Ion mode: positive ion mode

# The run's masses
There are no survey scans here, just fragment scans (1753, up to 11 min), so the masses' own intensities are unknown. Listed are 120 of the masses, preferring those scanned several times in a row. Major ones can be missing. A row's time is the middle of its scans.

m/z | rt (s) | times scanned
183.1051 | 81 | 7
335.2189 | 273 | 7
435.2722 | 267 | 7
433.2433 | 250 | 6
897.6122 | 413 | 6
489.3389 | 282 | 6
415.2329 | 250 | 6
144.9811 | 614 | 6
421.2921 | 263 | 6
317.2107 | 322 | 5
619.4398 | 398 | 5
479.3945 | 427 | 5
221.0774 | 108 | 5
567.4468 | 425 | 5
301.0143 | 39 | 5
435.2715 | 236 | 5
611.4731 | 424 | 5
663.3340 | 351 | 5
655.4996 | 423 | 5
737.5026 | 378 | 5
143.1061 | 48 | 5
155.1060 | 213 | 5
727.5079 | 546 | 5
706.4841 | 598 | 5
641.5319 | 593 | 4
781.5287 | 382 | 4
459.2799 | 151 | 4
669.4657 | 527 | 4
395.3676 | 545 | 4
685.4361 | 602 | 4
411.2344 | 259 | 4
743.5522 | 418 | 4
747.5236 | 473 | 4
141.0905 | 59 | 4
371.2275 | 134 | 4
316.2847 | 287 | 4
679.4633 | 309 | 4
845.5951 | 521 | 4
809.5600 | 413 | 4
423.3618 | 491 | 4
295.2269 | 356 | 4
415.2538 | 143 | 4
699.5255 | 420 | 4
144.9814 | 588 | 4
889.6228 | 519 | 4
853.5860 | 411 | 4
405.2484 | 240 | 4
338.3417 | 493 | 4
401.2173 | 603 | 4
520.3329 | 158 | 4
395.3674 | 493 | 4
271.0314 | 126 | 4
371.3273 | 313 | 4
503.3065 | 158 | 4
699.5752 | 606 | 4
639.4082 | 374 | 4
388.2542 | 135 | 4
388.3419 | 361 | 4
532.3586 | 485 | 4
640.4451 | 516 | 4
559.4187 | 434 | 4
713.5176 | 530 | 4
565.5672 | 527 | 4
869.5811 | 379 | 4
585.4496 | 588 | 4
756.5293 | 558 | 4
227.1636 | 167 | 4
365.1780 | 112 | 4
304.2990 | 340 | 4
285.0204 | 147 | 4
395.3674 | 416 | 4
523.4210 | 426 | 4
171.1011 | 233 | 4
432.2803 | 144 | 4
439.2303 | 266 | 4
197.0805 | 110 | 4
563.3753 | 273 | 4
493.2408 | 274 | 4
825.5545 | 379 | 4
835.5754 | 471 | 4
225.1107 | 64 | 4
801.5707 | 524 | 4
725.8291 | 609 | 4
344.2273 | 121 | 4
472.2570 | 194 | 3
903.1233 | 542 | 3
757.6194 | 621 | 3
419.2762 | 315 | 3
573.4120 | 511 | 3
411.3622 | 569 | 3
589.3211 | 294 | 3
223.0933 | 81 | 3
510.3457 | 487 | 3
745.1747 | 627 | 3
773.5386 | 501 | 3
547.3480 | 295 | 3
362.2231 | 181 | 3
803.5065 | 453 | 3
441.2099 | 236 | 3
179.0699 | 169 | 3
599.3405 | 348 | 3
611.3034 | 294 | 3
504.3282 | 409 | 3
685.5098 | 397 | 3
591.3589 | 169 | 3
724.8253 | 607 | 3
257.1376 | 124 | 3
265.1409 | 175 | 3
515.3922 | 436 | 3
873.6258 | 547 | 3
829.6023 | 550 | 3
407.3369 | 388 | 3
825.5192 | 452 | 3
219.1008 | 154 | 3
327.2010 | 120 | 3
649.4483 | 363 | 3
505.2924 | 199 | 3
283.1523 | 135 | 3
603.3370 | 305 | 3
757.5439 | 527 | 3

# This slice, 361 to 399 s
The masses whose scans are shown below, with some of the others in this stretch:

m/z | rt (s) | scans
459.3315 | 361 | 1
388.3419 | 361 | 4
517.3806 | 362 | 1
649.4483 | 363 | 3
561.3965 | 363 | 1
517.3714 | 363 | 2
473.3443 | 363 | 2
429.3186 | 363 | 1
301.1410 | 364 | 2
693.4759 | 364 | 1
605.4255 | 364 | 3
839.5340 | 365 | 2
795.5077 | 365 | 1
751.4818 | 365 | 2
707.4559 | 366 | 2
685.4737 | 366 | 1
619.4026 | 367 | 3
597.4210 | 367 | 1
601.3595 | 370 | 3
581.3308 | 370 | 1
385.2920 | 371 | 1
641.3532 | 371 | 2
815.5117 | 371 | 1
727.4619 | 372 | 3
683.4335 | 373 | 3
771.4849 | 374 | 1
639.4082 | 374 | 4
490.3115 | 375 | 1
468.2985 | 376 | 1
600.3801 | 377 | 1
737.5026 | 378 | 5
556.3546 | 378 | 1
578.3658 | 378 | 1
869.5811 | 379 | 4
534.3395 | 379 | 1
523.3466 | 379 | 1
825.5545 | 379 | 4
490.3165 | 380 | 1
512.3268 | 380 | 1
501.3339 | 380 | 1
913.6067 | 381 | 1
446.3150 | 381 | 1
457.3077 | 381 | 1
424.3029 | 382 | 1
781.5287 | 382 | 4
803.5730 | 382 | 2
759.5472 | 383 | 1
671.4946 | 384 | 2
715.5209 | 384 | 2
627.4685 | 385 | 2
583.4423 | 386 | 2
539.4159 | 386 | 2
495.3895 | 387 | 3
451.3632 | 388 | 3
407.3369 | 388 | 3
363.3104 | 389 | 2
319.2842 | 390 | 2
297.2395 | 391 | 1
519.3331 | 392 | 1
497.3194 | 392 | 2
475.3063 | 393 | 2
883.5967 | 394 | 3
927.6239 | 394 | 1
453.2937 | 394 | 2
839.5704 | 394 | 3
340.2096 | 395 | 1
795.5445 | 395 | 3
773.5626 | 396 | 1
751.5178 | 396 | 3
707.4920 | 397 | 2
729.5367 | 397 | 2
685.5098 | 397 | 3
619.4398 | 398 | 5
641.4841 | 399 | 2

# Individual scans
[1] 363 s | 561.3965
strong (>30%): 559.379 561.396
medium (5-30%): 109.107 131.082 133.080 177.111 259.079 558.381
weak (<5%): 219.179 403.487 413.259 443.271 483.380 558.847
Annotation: Best ion formula, uncertain: C28H58NaO9+. This scan alone may not settle the call.

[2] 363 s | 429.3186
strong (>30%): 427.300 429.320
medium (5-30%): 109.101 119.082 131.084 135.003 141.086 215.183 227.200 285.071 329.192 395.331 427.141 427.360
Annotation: Neutral losses: H2S to 395.331. Small ions: 119.082 C4H11N2O2+, 109.101 C8H13+.

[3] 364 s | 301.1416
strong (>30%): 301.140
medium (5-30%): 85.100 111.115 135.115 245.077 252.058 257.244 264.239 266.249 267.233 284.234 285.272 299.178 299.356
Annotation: Best ion formula, uncertain: C16H22NaO4+. This scan alone may not settle the call.

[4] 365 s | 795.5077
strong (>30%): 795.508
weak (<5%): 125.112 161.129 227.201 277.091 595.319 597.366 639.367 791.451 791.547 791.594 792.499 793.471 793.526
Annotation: Composition C38H76NaO15+; not identified further. Another ion of the same compound would help confirm this.

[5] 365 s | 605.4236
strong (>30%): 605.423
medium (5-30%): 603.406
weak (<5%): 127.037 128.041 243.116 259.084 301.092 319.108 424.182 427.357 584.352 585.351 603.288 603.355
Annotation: No confident match or formula.

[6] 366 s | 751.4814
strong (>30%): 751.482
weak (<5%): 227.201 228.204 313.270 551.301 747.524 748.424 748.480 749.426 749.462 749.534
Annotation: Best ion formula, uncertain: C36H72NaO14+. This scan alone may not settle the call.

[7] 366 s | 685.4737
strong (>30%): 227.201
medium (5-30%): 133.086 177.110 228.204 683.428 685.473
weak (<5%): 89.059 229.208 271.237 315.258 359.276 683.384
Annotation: [M+H]+ of C34H68O13; a weak lead is CCCCCCCCCCCC(=O)OCCOCCOCCOCCOCCOCCOCCOCCOCCOCCOCCO or something close to it. Likely class: Fatty Acyls.
Fragment ions:
89.059 = C4H9O2+
133.086 = C6H13O3+
227.201 = C14H27O2+
685.473 = C34H69O13+ precursor

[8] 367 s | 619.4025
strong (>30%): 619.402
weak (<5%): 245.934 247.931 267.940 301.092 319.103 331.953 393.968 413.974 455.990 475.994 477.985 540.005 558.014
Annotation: Best ion formula, uncertain: C30H60NaO11+. This scan alone may not settle the call.

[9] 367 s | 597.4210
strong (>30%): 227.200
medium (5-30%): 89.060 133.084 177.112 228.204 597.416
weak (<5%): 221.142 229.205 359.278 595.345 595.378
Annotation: [M+H]+ of C30H60O11; a weak lead is CCCCCCCCCCCC(=O)OCCOCCOCCOCCOCCOCCOCCOCCOCCO or something close to it.
Fragment ions:
89.060 = C4H9O2+
177.112 = C8H17O4+
227.200 = C14H27O2+
597.416 = C30H61O11+ precursor

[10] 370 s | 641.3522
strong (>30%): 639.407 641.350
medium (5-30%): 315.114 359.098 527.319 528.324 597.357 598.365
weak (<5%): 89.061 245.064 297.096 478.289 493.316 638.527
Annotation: Composition C31H54NaO12+; not identified further. This scan alone may not settle the call.

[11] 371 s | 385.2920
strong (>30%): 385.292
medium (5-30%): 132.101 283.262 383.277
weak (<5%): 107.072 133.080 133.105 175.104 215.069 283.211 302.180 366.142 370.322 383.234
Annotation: Small ions: 132.101 C6H14NO2+.

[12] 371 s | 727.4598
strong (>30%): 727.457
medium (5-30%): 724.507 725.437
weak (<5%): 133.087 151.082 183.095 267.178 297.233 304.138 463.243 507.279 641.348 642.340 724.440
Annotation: Best ion formula, uncertain: C39H67O12+. This scan alone may not settle the call.

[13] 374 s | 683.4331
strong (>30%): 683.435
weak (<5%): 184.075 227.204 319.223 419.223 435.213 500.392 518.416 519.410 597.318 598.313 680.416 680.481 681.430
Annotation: Best ion formula, uncertain: C37H63O11+. This scan alone may not settle the call.

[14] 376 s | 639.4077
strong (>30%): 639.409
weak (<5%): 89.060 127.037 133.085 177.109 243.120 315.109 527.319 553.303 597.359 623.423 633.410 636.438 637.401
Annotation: Best ion formula, uncertain: C33H60NaO10+. This scan alone may not settle the call.

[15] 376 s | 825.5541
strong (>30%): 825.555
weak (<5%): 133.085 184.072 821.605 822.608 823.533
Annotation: Best ion formula, uncertain: C40H82NaO15+. Another ion of the same compound would help confirm this.

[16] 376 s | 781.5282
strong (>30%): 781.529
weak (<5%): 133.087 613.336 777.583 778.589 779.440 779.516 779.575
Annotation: Best ion formula, uncertain: C38H78NaO14+. Another ion of the same compound would help confirm this.

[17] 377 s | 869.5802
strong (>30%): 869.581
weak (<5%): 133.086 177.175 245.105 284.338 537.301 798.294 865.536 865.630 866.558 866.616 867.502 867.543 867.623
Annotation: Best ion formula, uncertain: C42H86NaO16+. Another ion of the same compound would help confirm this.

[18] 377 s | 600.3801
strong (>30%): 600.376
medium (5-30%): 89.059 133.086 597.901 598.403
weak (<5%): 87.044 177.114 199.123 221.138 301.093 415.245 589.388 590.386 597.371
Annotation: Small ions: 133.086 C6H13O3+, 89.059 C4H9O2+, 87.044 C4H7O2+. Commonly read as 133.086 (polyethylene glycol unit), 89.059 (polyethylene glycol unit), though other structures fit.

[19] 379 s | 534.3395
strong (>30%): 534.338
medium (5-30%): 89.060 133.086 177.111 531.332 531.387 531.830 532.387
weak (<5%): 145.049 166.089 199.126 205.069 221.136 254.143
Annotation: Small ions: 133.086 C6H13O3+, 89.060 C4H9O2+. Commonly read as 133.086 (polyethylene glycol unit), 89.060 (polyethylene glycol unit), though other structures fit.

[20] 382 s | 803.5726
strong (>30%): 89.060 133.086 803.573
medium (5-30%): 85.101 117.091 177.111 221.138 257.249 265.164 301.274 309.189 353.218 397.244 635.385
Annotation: [M+H]+ of C40H82O15; a weak lead is CCCCCCCCCCCCOCCOCCOCCOCCOCCOCCOCCOCCOCCOCCOCCOCCOCCOCCO or something close to it.
Structure candidates for C40H82O15 [M+H]+, most likely first:
CCCCCCCCCCCCOCCOCCOCCOCCOCCOCCOCCOCCOCCOCCOCCOCCOCCOCCO: 38%
not listed: 62%
Fragment ions:
85.101 = C6H13+
89.060 = C4H9O2+
117.091 = C6H13O2+
133.086 = C6H13O3+
177.111 = C8H17O4+
221.138 = C10H21O5+
265.164 = C12H25O6+
301.274 = C18H37O3+
309.189 = C14H29O7+
353.218 = C16H33O8+
397.244 = C18H37O9+
635.385 = C28H59O15+
803.573 = C40H83O15+ precursor

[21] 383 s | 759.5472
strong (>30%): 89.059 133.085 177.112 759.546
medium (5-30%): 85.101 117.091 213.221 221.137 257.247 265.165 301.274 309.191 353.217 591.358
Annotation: [M+H]+ of C38H78O14; a weak lead is CCCCCCCCCCCCOCCOCCOCCOCCOCCOCCOCCOCCOCCOCCOCCOCCOCCO or something close to it.
Structure candidates for C38H78O14 [M+H]+, most likely first:
CCCCCCCCCCCCOCCOCCOCCOCCOCCOCCOCCOCCOCCOCCOCCOCCOCCO: 38%
not listed: 62%
Fragment ions:
85.101 = C6H13+
89.059 = C4H9O2+
117.091 = C6H13O2+
133.085 = C6H13O3+
177.112 = C8H17O4+
213.221 = C14H29O+
221.137 = C10H21O5+
257.247 = C16H33O2+
265.165 = C12H25O6+
301.274 = C18H37O3+
353.217 = C16H33O8+
591.358 = C26H55O14+
759.546 = C38H79O14+ precursor

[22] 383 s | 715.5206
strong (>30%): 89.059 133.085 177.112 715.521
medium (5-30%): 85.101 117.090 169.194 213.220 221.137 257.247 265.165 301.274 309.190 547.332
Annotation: Likely formula C36H74O13 ([M+H]+, ion C36H75O13+). Likely class: Organooxygen compounds.
Fragment ions:
85.101 = C6H13+
89.059 = C4H9O2+
117.090 = C6H13O2+
133.085 = C6H13O3+
169.194 = C12H25+
177.112 = C8H17O4+
213.220 = C14H29O+
221.137 = C10H21O5+
257.247 = C16H33O2+
265.165 = C12H25O6+
301.274 = C18H37O3+
309.190 = C14H29O7+
547.332 = C24H51O13+
715.521 = C36H75O13+ precursor

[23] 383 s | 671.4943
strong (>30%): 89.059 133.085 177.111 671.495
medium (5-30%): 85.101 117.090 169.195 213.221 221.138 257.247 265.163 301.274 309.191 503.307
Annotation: Likely formula C34H70O12 ([M+H]+, ion C34H71O12+). Likely class: Organooxygen compounds.
Structure candidates for C34H70O12 [M+H]+, most likely first:
CCCCCCCCCCCCOCCOCCOCCOCCOCCOCCOCCOCCOCCOCCOCCO: 45%
not listed: 55%
Fragment ions:
85.101 = C6H13+
89.059 = C4H9O2+
117.090 = C6H13O2+
133.085 = C6H13O3+
169.195 = C12H25+
177.111 = C8H17O4+
213.221 = C14H29O+
221.138 = C10H21O5+
257.247 = C16H33O2+
265.163 = C12H25O6+
309.191 = C14H29O7+
503.307 = C22H47O12+
671.495 = C34H71O12+ precursor

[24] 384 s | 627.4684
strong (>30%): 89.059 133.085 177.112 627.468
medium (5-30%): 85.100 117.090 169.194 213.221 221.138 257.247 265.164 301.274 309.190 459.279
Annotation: Likely formula C32H66O11 ([M+H]+, ion C32H67O11+).
Structure candidates for C32H66O11 [M+H]+, most likely first:
CCCCCCCCCCCCOCCOCCOCCOCCOCCOCCOCCOCCOCCOCCO: 46%
not listed: 54%
Fragment ions:
85.100 = C6H13+
89.059 = C4H9O2+
117.090 = C6H13O2+
133.085 = C6H13O3+
169.194 = C12H25+
177.112 = C8H17O4+
213.221 = C14H29O+
221.138 = C10H21O5+
257.247 = C16H33O2+
265.164 = C12H25O6+
301.274 = C18H37O3+
309.190 = C14H29O7+
459.279 = C20H43O11+
627.468 = C32H67O11+ precursor

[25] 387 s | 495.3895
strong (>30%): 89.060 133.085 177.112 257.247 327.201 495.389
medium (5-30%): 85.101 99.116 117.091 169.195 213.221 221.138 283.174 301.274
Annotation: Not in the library, but it fragments like Laureth-5 (CCCCCCCCCCCCOCCOCCOCCOCCOCCO) offset by +88.0524 = +C4H8O2. Formula C26H54O8, [M+H]+. The scaffold is a hypothesis.
Fragment ions:
85.101 = C6H13+
89.060 = C4H9O2+
99.116 = C7H15+
117.091 = C6H13O2+
133.085 = C6H13O3+
169.195 = C12H25+
177.112 = C8H17O4+
221.138 = C10H21O5+
257.247 = C16H33O2+
283.174 = C12H27O7+
327.201 = C14H31O8+
495.389 = C26H55O8+ precursor

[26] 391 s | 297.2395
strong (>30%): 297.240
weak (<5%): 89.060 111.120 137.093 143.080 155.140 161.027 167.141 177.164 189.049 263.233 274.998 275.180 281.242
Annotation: Best ion formula, uncertain: C16H34NaO3+. Another ion of the same compound would help confirm this.

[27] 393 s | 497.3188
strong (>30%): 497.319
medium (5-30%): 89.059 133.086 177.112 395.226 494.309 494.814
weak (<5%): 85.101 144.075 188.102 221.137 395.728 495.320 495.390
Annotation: Small ions: 133.086 C6H13O3+, 85.101 C6H13+. Commonly read as 133.086 (polyethylene glycol unit), though other structures fit.

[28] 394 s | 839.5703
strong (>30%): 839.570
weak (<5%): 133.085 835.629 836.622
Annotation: Best ion formula, uncertain: C41H84NaO15+. Another ion of the same compound would help confirm this.

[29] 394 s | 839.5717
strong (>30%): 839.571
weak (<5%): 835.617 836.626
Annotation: Best ion formula, uncertain: C41H84NaO15+. Another ion of the same compound would help confirm this.

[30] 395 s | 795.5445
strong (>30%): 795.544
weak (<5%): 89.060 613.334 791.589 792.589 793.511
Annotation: Best ion formula, uncertain: C39H80NaO14+. Another ion of the same compound would help confirm this.

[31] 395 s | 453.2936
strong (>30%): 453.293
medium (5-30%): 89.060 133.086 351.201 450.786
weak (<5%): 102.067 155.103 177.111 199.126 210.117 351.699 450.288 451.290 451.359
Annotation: Small ions: 133.086 C6H13O3+, 89.060 C4H9O2+. Commonly read as 133.086 (polyethylene glycol unit), 89.060 (polyethylene glycol unit), though other structures fit.

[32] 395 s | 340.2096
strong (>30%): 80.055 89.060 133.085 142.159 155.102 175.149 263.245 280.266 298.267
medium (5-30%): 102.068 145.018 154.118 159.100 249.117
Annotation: Small ions: 142.159 C9H20N+, 89.060 C4H9O2+. Commonly read as 89.060 (polyethylene glycol unit), though other structures fit.

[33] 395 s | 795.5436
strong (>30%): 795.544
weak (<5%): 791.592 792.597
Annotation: Best ion formula, uncertain: C39H80NaO14+. Another ion of the same compound would help confirm this.

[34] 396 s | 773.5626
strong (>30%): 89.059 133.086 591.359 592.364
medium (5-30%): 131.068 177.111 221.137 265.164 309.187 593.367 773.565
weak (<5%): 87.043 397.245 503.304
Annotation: Best ion formula, uncertain: C39H81O14+. This scan alone may not settle the call.
Structure candidates for C39H80O14 [M+H]+, most likely first:
CCCCCCCCCCCCCOCCOCCOCCOCCOCCOCCOCCOCCOCCOCCOCCOCCOCCO: 27%
not listed: 73%
Fragment ions:
87.043 = C4H7O2+
89.059 = C4H9O2+
133.086 = C6H13O3+
177.111 = C8H17O4+
221.137 = C10H21O5+
265.164 = C12H25O6+
503.304 = C22H47O12+
591.359 = C26H55O14+
773.565 = C39H81O14+ precursor

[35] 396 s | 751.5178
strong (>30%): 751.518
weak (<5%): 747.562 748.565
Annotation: Best ion formula, uncertain: C37H76NaO13+. Another ion of the same compound would help confirm this.

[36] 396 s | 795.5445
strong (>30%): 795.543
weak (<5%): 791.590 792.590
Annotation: Best ion formula, uncertain: C39H80NaO14+. Another ion of the same compound would help confirm this.

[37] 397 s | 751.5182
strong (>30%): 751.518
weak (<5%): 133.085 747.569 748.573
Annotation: Best ion formula, uncertain: C37H76NaO13+. Another ion of the same compound would help confirm this.

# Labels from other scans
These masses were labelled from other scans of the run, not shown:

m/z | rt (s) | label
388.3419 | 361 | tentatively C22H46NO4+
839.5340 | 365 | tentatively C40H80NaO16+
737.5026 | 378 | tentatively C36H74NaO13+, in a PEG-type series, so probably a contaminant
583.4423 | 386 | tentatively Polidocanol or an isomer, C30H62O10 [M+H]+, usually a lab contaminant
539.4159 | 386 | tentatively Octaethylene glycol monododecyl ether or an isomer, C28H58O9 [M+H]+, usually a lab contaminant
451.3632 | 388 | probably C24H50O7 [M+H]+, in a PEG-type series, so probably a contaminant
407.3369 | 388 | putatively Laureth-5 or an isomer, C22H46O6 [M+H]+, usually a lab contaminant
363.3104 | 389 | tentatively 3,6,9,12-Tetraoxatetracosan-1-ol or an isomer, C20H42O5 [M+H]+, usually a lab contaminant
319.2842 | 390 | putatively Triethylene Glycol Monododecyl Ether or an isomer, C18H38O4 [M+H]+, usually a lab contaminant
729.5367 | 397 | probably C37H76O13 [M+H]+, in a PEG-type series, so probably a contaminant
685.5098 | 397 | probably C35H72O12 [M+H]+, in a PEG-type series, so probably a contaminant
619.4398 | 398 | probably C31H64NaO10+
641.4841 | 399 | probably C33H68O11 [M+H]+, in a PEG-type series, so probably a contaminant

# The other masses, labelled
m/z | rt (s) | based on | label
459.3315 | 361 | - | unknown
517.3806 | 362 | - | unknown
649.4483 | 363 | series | likely a PEG-type polymer or detergent, in a series 44.026 Da apart in neutral mass
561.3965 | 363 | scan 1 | tentatively C28H58NaO9+, in a PEG-type series, so probably a contaminant
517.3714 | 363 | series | likely a PEG-type polymer or detergent, in a series 44.026 Da apart in neutral mass
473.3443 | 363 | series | likely a PEG-type polymer or detergent, in a series 44.026 Da apart in neutral mass
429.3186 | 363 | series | likely a PEG-type polymer or detergent, in a series 44.026 Da apart in neutral mass
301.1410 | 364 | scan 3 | tentatively C16H22NaO4+
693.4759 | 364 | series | likely a PEG-type polymer or detergent, in a series 44.026 Da apart in neutral mass
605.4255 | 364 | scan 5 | unknown
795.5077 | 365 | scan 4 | probably C38H76NaO15+
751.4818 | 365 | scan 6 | tentatively C36H72NaO14+
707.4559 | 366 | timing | probably [M+Na]+ of the molecule that gives 685.4737 (C34H68O13), usually a lab contaminant
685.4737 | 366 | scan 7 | tentatively CCCCCCCCCCCC(=O)OCCOCCOCCOCCOCCOCCOCCOCCOCCOCCOCCO or an isomer, C34H68O13 [M+H]+, usually a lab contaminant
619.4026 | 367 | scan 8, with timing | probably [M+Na]+ of the molecule that gives 597.4210 (tentatively CCCCCCCCCCCC(=O)OCCOCCOCCOCCOCCOCCOCCOCCOCCO or an isomer), usually a lab contaminant
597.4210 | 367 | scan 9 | tentatively CCCCCCCCCCCC(=O)OCCOCCOCCOCCOCCOCCOCCOCCOCCO or an isomer, C30H60O11 [M+H]+, usually a lab contaminant
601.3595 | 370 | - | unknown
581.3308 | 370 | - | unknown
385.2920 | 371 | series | likely a PEG-type polymer or detergent, in a series 44.026 Da apart in neutral mass
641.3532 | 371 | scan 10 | probably C31H54NaO12+
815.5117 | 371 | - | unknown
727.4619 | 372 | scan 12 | tentatively C39H67O12+
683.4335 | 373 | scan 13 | tentatively C37H63O11+
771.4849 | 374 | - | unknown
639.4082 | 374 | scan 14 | tentatively C33H60NaO10+
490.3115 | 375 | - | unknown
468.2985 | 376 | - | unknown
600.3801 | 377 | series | likely a PEG-type polymer or detergent, in a series 44.026 Da apart in neutral mass
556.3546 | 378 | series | likely a PEG-type polymer or detergent, in a series 44.026 Da apart in neutral mass
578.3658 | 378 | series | likely a PEG-type polymer or detergent, in a series 44.026 Da apart in neutral mass
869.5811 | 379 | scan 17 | tentatively C42H86NaO16+, in a PEG-type series, so probably a contaminant
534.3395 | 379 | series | likely a PEG-type polymer or detergent, in a series 44.026 Da apart in neutral mass
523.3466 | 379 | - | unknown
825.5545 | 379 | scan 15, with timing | probably [M+Na]+ of the molecule that gives 803.5730 (C40H82O15), usually a lab contaminant
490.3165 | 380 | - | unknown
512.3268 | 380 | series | likely a PEG-type polymer or detergent, in a series 44.026 Da apart in neutral mass
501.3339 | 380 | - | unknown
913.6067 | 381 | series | likely a PEG-type polymer or detergent, in a series 44.026 Da apart in neutral mass
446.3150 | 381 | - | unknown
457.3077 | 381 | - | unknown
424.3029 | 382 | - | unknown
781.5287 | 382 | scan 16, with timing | probably [M+Na]+ of the molecule that gives 759.5472 (C38H78O14), usually a lab contaminant
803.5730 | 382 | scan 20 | tentatively CCCCCCCCCCCCOCCOCCOCCOCCOCCOCCOCCOCCOCCOCCOCCOCCOCCOCCO or an isomer, C40H82O15 [M+H]+, usually a lab contaminant
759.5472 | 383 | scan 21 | tentatively CCCCCCCCCCCCOCCOCCOCCOCCOCCOCCOCCOCCOCCOCCOCCOCCOCCO or an isomer, C38H78O14 [M+H]+, usually a lab contaminant
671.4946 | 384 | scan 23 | probably C34H70O12 [M+H]+, in a PEG-type series, so probably a contaminant
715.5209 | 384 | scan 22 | probably C36H74O13 [M+H]+, in a PEG-type series, so probably a contaminant
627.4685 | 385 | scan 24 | probably C32H66O11 [M+H]+, in a PEG-type series, so probably a contaminant
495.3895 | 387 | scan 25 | probably C26H54O8 [M+H]+, in a PEG-type series, so probably a contaminant
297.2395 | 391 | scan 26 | tentatively C16H34NaO3+
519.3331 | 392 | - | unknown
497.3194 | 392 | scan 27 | unknown
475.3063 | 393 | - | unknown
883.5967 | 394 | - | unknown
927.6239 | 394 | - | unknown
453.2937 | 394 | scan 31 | unknown
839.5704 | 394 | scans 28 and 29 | tentatively C41H84NaO15+
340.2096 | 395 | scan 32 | unknown
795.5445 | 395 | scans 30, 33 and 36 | tentatively C39H80NaO14+
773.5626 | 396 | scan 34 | tentatively C39H81O14+, in a PEG-type series, so probably a contaminant
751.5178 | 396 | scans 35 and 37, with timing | probably [M+Na]+ of the molecule that gives 729.5367 (C37H76O13), in a PEG-type series, so probably a contaminant
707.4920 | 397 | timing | probably [M+Na]+ of the molecule that gives 685.5098 (C35H72O12), in a PEG-type series, so probably a contaminant

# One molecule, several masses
- At 366 s, 2 masses probably come from one molecule, tentatively CCCCCCCCCCCC(=O)OCCOCCOCCOCCOCCOCCOCCOCCOCCOCCOCCO or an isomer (C34H68O13), usually a lab contaminant: 685.4737 [M+H]+ and 707.4559 [M+Na]+.
- At 367 s, 2 masses probably come from one molecule, tentatively CCCCCCCCCCCC(=O)OCCOCCOCCOCCOCCOCCOCCOCCOCCO or an isomer (C30H60O11), usually a lab contaminant: 597.4210 [M+H]+ and 619.4026 [M+Na]+.
- At 382 s, 2 masses probably come from one molecule, tentatively CCCCCCCCCCCCOCCOCCOCCOCCOCCOCCOCCOCCOCCOCCOCCOCCOCCOCCO or an isomer (C40H82O15), usually a lab contaminant: 803.5730 [M+H]+ and 825.5545 [M+Na]+.
- At 383 s, 2 masses probably come from one molecule, tentatively CCCCCCCCCCCCOCCOCCOCCOCCOCCOCCOCCOCCOCCOCCOCCOCCOCCO or an isomer (C38H78O14), usually a lab contaminant: 759.5472 [M+H]+ and 781.5287 [M+Na]+.
- At 397 s, 2 masses probably come from one molecule, C37H76O13, in a PEG-type series, so probably a contaminant: 729.5367 [M+H]+ and 751.5178 [M+Na]+.
- At 397 s, 2 masses probably come from one molecule, C35H72O12, in a PEG-type series, so probably a contaminant: 685.5098 [M+H]+ and 707.4920 [M+Na]+.